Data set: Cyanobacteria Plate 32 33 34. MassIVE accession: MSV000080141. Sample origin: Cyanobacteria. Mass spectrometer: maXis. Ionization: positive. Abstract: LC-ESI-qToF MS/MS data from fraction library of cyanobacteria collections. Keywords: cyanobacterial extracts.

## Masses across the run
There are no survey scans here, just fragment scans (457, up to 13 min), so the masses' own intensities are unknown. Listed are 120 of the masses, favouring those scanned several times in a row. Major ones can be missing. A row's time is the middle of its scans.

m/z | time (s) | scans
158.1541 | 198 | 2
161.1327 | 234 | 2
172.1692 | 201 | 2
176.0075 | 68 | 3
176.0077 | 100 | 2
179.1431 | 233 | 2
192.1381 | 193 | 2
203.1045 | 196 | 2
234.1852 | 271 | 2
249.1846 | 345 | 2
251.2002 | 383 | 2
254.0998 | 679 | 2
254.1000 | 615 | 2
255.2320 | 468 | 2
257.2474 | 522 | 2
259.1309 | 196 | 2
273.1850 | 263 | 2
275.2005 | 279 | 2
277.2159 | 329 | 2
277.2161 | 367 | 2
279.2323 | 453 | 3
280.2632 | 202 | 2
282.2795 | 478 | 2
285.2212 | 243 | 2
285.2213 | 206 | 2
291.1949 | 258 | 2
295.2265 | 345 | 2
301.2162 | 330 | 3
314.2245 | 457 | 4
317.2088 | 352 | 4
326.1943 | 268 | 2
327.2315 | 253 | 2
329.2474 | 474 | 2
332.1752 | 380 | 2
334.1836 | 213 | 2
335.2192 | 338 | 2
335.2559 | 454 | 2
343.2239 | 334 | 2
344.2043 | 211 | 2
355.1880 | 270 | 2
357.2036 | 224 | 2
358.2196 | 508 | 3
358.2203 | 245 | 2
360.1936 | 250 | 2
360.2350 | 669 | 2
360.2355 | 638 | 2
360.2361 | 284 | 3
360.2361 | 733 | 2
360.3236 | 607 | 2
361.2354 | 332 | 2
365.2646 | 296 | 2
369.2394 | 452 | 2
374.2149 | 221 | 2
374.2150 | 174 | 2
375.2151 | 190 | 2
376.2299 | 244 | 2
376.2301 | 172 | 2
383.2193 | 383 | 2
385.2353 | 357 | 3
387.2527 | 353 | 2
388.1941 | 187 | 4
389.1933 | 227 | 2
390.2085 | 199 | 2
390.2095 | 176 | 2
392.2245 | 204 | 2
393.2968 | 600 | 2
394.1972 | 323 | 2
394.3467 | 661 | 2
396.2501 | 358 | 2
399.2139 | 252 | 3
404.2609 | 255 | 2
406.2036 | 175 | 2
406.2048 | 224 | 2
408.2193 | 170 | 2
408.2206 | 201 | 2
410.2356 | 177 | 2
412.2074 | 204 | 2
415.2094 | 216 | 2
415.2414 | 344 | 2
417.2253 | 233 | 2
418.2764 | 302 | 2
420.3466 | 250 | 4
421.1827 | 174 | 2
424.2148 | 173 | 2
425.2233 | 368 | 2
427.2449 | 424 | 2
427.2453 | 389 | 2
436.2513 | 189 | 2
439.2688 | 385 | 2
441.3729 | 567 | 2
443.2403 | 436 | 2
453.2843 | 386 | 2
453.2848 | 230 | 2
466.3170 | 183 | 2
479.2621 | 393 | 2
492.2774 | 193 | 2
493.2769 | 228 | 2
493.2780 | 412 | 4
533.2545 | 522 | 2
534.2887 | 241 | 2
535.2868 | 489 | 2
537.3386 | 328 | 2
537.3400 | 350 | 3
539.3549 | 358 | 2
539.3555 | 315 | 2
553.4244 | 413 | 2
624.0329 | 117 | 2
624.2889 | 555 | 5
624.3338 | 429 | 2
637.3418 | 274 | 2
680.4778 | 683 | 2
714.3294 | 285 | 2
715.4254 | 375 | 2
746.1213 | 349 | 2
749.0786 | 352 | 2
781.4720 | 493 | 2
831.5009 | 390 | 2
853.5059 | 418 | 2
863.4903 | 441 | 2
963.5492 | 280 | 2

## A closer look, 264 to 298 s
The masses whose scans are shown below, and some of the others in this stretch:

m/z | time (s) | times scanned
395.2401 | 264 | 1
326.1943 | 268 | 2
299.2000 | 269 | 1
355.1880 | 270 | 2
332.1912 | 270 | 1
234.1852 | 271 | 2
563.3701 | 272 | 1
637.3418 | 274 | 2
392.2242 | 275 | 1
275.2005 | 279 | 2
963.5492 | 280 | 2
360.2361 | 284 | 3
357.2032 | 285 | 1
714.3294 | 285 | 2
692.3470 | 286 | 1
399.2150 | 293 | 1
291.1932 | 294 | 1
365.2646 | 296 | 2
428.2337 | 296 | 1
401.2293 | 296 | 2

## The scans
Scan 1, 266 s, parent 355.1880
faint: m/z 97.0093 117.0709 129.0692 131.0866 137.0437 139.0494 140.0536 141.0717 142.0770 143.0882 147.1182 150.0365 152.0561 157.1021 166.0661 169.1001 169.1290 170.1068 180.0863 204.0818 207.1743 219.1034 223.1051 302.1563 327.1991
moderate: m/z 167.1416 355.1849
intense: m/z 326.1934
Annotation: Ion formula probably C20H28NaO4+. This scan alone may not settle the call. Some main peaks are unassigned, so the spectrum may be mixed.

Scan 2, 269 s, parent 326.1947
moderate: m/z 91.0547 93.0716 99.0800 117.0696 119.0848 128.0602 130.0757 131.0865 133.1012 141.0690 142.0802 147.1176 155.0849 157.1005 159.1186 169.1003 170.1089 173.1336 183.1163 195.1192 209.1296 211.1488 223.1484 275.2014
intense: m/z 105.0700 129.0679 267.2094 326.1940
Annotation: Fragments with one fitting formula: 173.1336 C13H17+, 157.1005 C12H13+, 155.0849 C12H11+, 147.1176 C11H15+, 133.1012 C10H13+, 131.0865 C10H11+, 119.0848 C9H11+, 117.0696 C9H9+, 105.0700 C8H9+, 91.0547 C7H7+. Possible markers: 91.0547 (benzyl or tropylium). No formula scored well. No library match.

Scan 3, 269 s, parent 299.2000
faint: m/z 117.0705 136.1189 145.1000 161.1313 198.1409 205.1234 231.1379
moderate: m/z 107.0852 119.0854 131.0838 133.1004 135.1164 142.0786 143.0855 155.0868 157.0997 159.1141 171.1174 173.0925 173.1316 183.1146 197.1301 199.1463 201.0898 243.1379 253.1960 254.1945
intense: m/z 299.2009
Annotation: The ion is C20H27O2+. Estimated probability 0.99.
Assigned peaks:
- 299.2009 precursor
- 253.1960 C19H25+ (loss of CH2O2)
- 243.1379 C16H19O2+ (loss of C4H8)
- 231.1379 C15H19O2+ (loss of C5H8)
- 205.1234 C13H17O2+ (loss of C7H10)
- 201.0898 C13H13O2+ (loss of C7H14)
- 198.1409 C15H18+•
- 173.1316 C13H17+
- 171.1174 C13H15+
- 161.1313 C12H17+
- 145.1000 C11H13+
- 143.0855 C11H11+
- 142.0786 C11H10+•
- 135.1164 C10H15+
- 133.1004 C10H13+
- 119.0854 C9H11+
- 117.0705 C9H9+
- 107.0852 C8H11+

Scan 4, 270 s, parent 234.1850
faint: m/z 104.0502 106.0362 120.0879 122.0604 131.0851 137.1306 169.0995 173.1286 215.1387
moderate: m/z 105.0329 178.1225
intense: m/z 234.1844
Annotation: Ion C15H24NO+, likely [M+H]+ of C15H23NO; structure open. Estimated probability 0.97. Class: Benzene and substituted derivatives.
Candidates for C15H23NO [M+H]+, with the chance of each:
- N,N-dibutylbenzamide, CCCCN(CCCC)C(=O)c1ccccc1 (0.51)
- something else (0.49)
Assigned peaks:
- 234.1844 precursor
- 178.1225 C11H16NO+ (loss of C4H8)
- 131.0851 C10H11+
- 122.0604 C7H8NO+
- 105.0329 C7H5O+
- 104.0502 C7H6N+

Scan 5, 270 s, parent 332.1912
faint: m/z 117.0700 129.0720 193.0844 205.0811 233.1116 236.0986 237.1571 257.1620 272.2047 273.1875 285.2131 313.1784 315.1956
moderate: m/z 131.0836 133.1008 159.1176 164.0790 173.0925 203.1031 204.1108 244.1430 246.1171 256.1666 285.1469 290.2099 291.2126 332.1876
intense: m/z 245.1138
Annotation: Fragments with one fitting formula: 159.1176 C12H15+, 117.0700 C9H9+. No formula scored well. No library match.

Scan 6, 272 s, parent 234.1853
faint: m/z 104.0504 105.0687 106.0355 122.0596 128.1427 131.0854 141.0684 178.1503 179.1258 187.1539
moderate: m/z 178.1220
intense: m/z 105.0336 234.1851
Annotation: Tentatively N,N-dibutylbenzamide, CCCCN(CCCC)C(=O)c1ccccc1 (C15H23NO, [M+H]+). Estimated probability 0.50. Class: Benzene and substituted derivatives.
Candidates for C15H23NO [M+H]+, with the chance of each:
- N,N-dibutylbenzamide, CCCCN(CCCC)C(=O)c1ccccc1 (0.50)
- something else (0.50)
Assigned peaks:
- 234.1851 precursor
- 178.1220 C11H16NO+ (loss of C4H8)
- 131.0854 C10H11+
- 122.0596 C7H8NO+
- 105.0336 C7H5O+
- 104.0504 C7H6N+

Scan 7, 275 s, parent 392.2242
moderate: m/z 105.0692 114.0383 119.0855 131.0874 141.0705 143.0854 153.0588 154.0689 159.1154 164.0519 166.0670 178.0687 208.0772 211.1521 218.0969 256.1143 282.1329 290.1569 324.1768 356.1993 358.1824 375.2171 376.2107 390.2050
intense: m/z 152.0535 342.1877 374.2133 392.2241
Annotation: Ion formula probably C22H34NO3S+. This scan alone may not settle the call. Estimated probability 0.88.
Assigned peaks:
- 392.2241 precursor
- 374.2133 C22H32NO2S+ (loss of H2O)
- 358.1824 C21H28NO2S+
- 342.1877 C21H28NOS+
- 324.1768 C21H26NS+
- 290.1569 C17H24NOS+
- 256.1143 C13H20O3S+•
- 211.1521 C13H23S+
- 178.0687 C10H12NS+
- 164.0519 C9H10NS+
- 154.0689 C8H12NS+
- 152.0535 C8H10NS+
- 143.0854 C11H11+
- 141.0705 C11H9+
- 119.0855 C9H11+
- 105.0692 C8H9+

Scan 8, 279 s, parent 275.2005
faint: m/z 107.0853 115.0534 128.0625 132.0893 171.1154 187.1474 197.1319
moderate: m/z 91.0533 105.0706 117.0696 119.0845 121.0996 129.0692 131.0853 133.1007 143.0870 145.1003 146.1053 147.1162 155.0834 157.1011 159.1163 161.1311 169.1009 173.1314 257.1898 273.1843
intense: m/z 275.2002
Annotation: The ion is C18H27O2+. Estimated probability 1.00.
Assigned peaks:
- 275.2002 precursor
- 257.1898 C18H25O+ (loss of H2O)
- 197.1319 C15H17+
- 187.1474 C14H19+ (loss of C4H8O2)
- 173.1314 C13H17+
- 159.1163 C12H15+
- 157.1011 C12H13+
- 147.1162 C11H15+
- 145.1003 C11H13+
- 133.1007 C10H13+
- 131.0853 C10H11+
- 129.0692 C10H9+
- 128.0625 C10H8+•
- 119.0845 C9H11+
- 117.0696 C9H9+
- 115.0534 C9H7+
- 107.0853 C8H11+
- 105.0706 C8H9+
- 91.0533 C7H7+

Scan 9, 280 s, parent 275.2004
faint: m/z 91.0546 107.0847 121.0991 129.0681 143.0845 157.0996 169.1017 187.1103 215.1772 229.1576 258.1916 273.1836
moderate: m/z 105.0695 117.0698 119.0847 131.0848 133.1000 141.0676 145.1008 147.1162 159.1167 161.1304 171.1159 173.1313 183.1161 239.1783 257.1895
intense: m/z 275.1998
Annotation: The ion is C18H27O2+. Estimated probability 1.00.
Assigned peaks:
- 275.1998 precursor
- 257.1895 C18H25O+ (loss of H2O)
- 239.1783 C18H23+ (loss of 2 H2O)
- 229.1576 C16H21O+ (loss of C2H6O)
- 173.1313 C13H17+
- 171.1159 C13H15+
- 159.1167 C12H15+
- 147.1162 C11H15+
- 145.1008 C11H13+
- 143.0845 C11H11+
- 133.1000 C10H13+
- 131.0848 C10H11+
- 119.0847 C9H11+
- 117.0698 C9H9+
- 107.0847 C8H11+
- 105.0695 C8H9+
- 91.0546 C7H7+

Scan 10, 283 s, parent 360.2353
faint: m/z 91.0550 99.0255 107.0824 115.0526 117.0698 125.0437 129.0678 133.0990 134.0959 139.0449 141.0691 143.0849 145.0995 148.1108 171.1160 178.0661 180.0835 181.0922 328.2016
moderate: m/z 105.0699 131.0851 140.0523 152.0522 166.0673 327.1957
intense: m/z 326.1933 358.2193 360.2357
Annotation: Ion formula probably C22H34NOS+. Estimated probability 0.56.
Candidates for C22H33NOS [M+H]+, with the chance of each:
- Curacin D, C=CCC(CCC=CC=CCCC=CC1CSC(C2CC2C)=N1)OC (0.27)
- CC12CCC(O)CC1CCC1C2CCC2(C)C(c3cscn3)CCC12 (0.11)
- C=CCC(CCC(C)=CC=CCCC=CC1CSC(C2CC2)=N1)OC (0.03)
- something else (0.59)
Assigned peaks:
- 360.2357 precursor
- 326.1933 C21H28NS+
- 180.0835 C10H14NS+
- 171.1160 C13H15+
- 166.0673 C9H12NS+
- 152.0522 C8H10NS+
- 143.0849 C11H11+
- 141.0691 C11H9+
- 140.0523 C7H10NS+
- 139.0449 C7H9NS+•
- 134.0959 C9H12N+
- 131.0851 C10H11+
- 117.0698 C9H9+
- 105.0699 C8H9+
- 99.0255 C5H7S+
- 91.0550 C7H7+

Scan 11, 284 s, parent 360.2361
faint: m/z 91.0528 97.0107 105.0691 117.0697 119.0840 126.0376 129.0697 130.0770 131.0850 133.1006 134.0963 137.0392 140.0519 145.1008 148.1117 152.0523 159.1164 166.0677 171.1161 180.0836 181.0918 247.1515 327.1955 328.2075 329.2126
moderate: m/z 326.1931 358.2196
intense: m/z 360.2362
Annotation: [M+H]+ of C22H33NOS; a weak lead is Curacin D, C=CCC(CCC=CC=CCCC=CC1CSC(C2CC2C)=N1)OC or something close to it. Estimated probability 0.51.
Candidates for C22H33NOS [M+H]+, with the chance of each:
- Curacin D, C=CCC(CCC=CC=CCCC=CC1CSC(C2CC2C)=N1)OC (0.35)
- C=CCC(O)CCC(C)=CC=CCCC=CC1CSC(C2CC2C)=N1 (0.09)
- C=CCC(CCC(C)=CC=CCCC=CC1CSC(C2CC2)=N1)OC (0.09)
- something else (0.47)
Assigned peaks:
- 360.2362 precursor
- 328.2075 C21H30NS+ (loss of CH4O)
- 326.1931 C21H28NS+
- 247.1515 C16H23S+
- 181.0918 C10H15NS+•
- 180.0836 C10H14NS+
- 171.1161 C13H15+
- 166.0677 C9H12NS+
- 159.1164 C12H15+
- 152.0523 C8H10NS+
- 148.1117 C10H14N+
- 145.1008 C11H13+
- 140.0519 C7H10NS+
- 134.0963 C9H12N+
- 133.1006 C10H13+
- 131.0850 C10H11+
- 129.0697 C10H9+
- 126.0376 C6H8NS+
- 117.0697 C9H9+
- 105.0691 C8H9+
- 97.0107 C5H5S+

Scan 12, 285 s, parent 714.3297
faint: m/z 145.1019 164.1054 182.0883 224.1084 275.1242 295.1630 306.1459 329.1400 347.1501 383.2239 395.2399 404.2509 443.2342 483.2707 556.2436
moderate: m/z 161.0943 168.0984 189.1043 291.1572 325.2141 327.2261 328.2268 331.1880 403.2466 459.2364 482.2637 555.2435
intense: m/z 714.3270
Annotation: Ion C37H49N5NaO6S+, likely [M+Na]+ of C37H49N5O6S; structure open. This scan alone may not settle the call. Estimated probability 0.72.
Assigned peaks:
- 714.3270 precursor
- 161.0943 C9H14NaO+
- 145.1019 C11H13+

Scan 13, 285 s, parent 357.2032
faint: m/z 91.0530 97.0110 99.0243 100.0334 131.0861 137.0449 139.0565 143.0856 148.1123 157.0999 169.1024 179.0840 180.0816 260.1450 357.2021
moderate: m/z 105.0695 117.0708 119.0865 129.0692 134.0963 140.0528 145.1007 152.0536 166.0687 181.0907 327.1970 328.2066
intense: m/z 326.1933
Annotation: Ion formula probably C20H30NaO4+. This scan alone may not settle the call. Some main peaks are unassigned, so the spectrum may be mixed.

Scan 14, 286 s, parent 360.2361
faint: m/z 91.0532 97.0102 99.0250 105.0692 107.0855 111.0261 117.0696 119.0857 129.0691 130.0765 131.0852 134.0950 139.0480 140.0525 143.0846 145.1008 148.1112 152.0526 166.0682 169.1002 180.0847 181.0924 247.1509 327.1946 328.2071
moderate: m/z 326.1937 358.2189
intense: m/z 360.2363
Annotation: [M+H]+ of C22H33NOS; a weak lead is Curacin D, C=CCC(CCC=CC=CCCC=CC1CSC(C2CC2C)=N1)OC or something close to it. Estimated probability 0.51.
Candidates for C22H33NOS [M+H]+, with the chance of each:
- Curacin D, C=CCC(CCC=CC=CCCC=CC1CSC(C2CC2C)=N1)OC (0.35)
- C=CCC(O)CCC(C)=CC=CCCC=CC1CSC(C2CC2C)=N1 (0.09)
- C=CCC(CCC(C)=CC=CCCC=CC1CSC(C2CC2)=N1)OC (0.09)
- something else (0.47)
Assigned peaks:
- 360.2363 precursor
- 328.2071 C21H30NS+ (loss of CH4O)
- 326.1937 C21H28NS+
- 247.1509 C16H23S+
- 181.0924 C10H15NS+•
- 180.0847 C10H14NS+
- 169.1002 C13H13+
- 166.0682 C9H12NS+
- 152.0526 C8H10NS+
- 148.1112 C10H14N+
- 145.1008 C11H13+
- 143.0846 C11H11+
- 140.0525 C7H10NS+
- 131.0852 C10H11+
- 130.0765 C10H10+•
- 129.0691 C10H9+
- 119.0857 C9H11+
- 117.0696 C9H9+
- 111.0261 C6H7S+
- 107.0855 C8H11+
- 105.0692 C8H9+
- 97.0102 C5H5S+
- 91.0532 C7H7+

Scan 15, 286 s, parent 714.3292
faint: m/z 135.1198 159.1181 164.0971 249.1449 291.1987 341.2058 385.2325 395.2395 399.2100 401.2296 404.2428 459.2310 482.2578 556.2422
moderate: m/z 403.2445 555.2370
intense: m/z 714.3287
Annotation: Ion C37H49N5NaO6S+, likely [M+Na]+ of C37H49N5O6S; structure open. This scan alone may not settle the call. Estimated probability 0.72.
Assigned peaks:
- 714.3287 precursor
- 291.1987 C15H31O3S+

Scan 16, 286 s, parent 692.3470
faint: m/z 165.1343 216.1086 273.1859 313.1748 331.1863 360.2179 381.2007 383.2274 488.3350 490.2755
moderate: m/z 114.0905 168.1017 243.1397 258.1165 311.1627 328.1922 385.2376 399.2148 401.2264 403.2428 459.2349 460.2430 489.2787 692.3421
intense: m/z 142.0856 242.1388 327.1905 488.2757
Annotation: Appears at about the same time as scan 12, and the two masses fit one molecule, C37H49N5O6S, as [M+Na]+ there and [M+H]+ here. That would make the ion C37H50N5O6S+.
Assigned peaks:
- 692.3421 precursor
- 459.2349 C30H35O2S+
- 331.1863 C15H27N2O6+
- 273.1859 C18H25O2+
- 258.1165 C12H20NO3S+
- 216.1086 C7H14N5O3+
- 168.1017 C9H14NO2+
- 165.1343 C5H17N4O2+
- 142.0856 C7H12NO2+
- 114.0905 C6H12NO+

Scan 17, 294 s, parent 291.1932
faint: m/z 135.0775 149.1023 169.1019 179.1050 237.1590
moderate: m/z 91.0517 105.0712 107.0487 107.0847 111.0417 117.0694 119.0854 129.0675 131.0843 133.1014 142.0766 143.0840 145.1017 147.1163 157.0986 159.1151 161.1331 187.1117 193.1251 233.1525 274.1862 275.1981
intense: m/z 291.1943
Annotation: Ion formula probably C16H28NaO3+. Estimated probability 0.55.
Assigned peaks:
- 291.1943 precursor
- 179.1050 C9H16NaO2+
- 161.1331 C12H17+
- 147.1163 C11H15+
- 145.1017 C11H13+
- 135.0775 C7H12NaO+
- 133.1014 C10H13+
- 119.0854 C9H11+
- 117.0694 C9H9+
- 111.0417 C4H8NaO2+
- 107.0847 C8H11+
- 107.0487 C7H7O+

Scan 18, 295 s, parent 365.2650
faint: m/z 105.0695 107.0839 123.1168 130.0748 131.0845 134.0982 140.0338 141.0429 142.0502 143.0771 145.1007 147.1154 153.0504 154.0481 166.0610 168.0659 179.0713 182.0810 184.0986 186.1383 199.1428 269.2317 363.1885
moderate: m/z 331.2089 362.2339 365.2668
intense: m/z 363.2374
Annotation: Fragments with one fitting formula: 145.1007 C11H13+, 142.0502 C6H8NO3+, 105.0695 C8H9+. No formula scored well. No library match.

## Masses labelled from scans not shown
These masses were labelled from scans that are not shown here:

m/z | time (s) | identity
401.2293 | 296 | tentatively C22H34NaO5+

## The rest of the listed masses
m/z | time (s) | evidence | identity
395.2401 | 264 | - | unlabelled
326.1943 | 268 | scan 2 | unlabelled
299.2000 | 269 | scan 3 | C20H27O2+
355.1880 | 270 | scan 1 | tentatively C20H28NaO4+ (the spectrum may be mixed)
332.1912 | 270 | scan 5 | unlabelled
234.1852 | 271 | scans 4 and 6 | tentatively N,N-dibutylbenzamide, C15H23NO [M+H]+, usually a lab contaminant
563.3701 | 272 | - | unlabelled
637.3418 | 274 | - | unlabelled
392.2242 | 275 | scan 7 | tentatively C22H34NO3S+
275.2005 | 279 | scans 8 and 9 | C18H27O2+
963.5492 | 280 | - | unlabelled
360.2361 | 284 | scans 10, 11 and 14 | tentatively Curacin D or an isomer, C22H33NOS [M+H]+
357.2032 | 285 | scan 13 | tentatively C20H30NaO4+ (the spectrum may be mixed)
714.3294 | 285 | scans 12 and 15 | probably C37H49N5O6S [M+Na]+
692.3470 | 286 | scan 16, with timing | probably [M+H]+ of the molecule that gives 714.3294 (C37H49N5O6S)
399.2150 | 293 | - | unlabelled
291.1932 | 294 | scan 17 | tentatively C16H28NaO3+
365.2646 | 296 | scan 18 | unlabelled
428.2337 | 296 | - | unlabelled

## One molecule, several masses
- At 285 s, 2 masses probably come from one molecule, C37H49N5O6S: 714.3294 [M+Na]+ and 692.3470 [M+H]+.